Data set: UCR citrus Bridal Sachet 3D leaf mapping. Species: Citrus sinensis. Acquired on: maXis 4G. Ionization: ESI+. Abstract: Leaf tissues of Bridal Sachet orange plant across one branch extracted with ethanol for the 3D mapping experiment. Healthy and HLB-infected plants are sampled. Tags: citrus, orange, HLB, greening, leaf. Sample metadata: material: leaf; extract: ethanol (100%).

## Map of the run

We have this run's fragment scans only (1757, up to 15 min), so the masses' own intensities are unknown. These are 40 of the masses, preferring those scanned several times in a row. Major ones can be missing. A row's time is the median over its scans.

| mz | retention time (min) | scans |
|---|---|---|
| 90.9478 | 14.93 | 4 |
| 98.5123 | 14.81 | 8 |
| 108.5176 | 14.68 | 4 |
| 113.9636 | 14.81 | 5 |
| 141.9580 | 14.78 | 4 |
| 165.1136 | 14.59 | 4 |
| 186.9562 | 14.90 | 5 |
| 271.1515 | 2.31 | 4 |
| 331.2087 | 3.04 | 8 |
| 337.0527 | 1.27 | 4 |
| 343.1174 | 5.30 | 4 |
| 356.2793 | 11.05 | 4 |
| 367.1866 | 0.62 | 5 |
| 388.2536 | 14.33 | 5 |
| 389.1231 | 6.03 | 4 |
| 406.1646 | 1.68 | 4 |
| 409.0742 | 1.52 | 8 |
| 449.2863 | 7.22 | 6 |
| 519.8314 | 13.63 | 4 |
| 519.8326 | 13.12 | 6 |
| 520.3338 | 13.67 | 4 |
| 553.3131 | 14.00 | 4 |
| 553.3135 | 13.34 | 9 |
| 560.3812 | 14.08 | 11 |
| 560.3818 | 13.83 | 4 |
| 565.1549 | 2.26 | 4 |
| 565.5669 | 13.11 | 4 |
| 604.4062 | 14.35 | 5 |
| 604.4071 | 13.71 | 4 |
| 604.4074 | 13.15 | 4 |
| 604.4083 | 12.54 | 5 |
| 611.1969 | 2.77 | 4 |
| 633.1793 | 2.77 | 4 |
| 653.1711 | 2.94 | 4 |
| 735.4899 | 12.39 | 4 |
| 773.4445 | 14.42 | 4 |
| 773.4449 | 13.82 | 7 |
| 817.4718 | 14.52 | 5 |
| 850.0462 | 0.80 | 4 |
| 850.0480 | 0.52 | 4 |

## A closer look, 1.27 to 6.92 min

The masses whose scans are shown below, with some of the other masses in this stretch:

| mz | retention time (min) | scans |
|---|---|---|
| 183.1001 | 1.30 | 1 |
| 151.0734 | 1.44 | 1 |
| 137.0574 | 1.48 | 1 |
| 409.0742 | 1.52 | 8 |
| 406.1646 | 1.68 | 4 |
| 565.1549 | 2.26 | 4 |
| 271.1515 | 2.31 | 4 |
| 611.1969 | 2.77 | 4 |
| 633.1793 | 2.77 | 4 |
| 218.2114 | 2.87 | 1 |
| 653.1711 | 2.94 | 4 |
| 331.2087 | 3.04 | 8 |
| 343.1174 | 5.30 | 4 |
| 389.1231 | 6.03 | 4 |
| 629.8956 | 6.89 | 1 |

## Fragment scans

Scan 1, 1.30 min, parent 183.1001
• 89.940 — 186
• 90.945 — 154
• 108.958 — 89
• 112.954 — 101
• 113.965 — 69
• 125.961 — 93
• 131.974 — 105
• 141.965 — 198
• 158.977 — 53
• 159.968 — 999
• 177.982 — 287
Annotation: Reads as inorganic or metal-containing ion. This scan alone may not settle the call. Estimated probability 0.72.

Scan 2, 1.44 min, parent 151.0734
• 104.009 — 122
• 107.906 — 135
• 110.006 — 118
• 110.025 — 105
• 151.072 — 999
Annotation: Ion formula probably C7H12NaO2+. Another ion of the same compound would help confirm this.

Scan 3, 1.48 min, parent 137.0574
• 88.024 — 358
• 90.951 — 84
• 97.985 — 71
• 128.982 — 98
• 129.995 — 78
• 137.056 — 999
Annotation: Ion formula C6H10NaO2+; adduct and structure open. Another ion of the same compound would help confirm this.

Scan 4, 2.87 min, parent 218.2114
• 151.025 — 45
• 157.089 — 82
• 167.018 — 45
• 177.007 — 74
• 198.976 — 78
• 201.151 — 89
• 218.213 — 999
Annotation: Ion formula probably C12H28NO2+.

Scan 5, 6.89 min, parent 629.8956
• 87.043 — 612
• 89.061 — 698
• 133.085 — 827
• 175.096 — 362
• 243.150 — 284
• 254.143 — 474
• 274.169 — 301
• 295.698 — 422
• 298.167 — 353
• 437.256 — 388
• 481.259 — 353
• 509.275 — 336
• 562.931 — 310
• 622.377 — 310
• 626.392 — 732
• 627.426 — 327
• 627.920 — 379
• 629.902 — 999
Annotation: Fragments with one fitting formula: 89.061 C4H9O2+, 87.043 C4H7O2+. Often a marker: 89.061 (polyethylene glycol unit); isomers are possible.

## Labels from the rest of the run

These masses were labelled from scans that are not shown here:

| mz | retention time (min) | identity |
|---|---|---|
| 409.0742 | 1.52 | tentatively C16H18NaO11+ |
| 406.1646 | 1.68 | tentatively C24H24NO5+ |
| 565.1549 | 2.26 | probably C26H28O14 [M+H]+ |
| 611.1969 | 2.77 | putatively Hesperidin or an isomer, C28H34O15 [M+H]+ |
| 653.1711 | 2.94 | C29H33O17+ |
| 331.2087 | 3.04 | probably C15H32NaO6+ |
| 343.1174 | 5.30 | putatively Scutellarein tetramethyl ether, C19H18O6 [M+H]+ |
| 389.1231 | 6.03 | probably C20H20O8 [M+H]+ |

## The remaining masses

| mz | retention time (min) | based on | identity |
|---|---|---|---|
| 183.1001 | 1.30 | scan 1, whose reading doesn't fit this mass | no label |
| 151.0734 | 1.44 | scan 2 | tentatively C7H12NaO2+ |
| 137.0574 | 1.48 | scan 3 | probably C6H10NaO2+ |
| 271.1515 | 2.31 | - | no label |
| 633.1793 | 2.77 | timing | probably [M+Na]+ of the molecule that gives 611.1969 (putatively Hesperidin or an isomer) |
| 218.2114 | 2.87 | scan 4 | tentatively C12H28NO2+ |
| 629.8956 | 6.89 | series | likely an ethoxylated polymer, in a series 44.026 Da apart in neutral mass |

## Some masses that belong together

- At 2.77 min, 2 masses probably come from one molecule, putatively Hesperidin or an isomer (C28H34O15): 611.1969 [M+H]+ and 633.1793 [M+Na]+.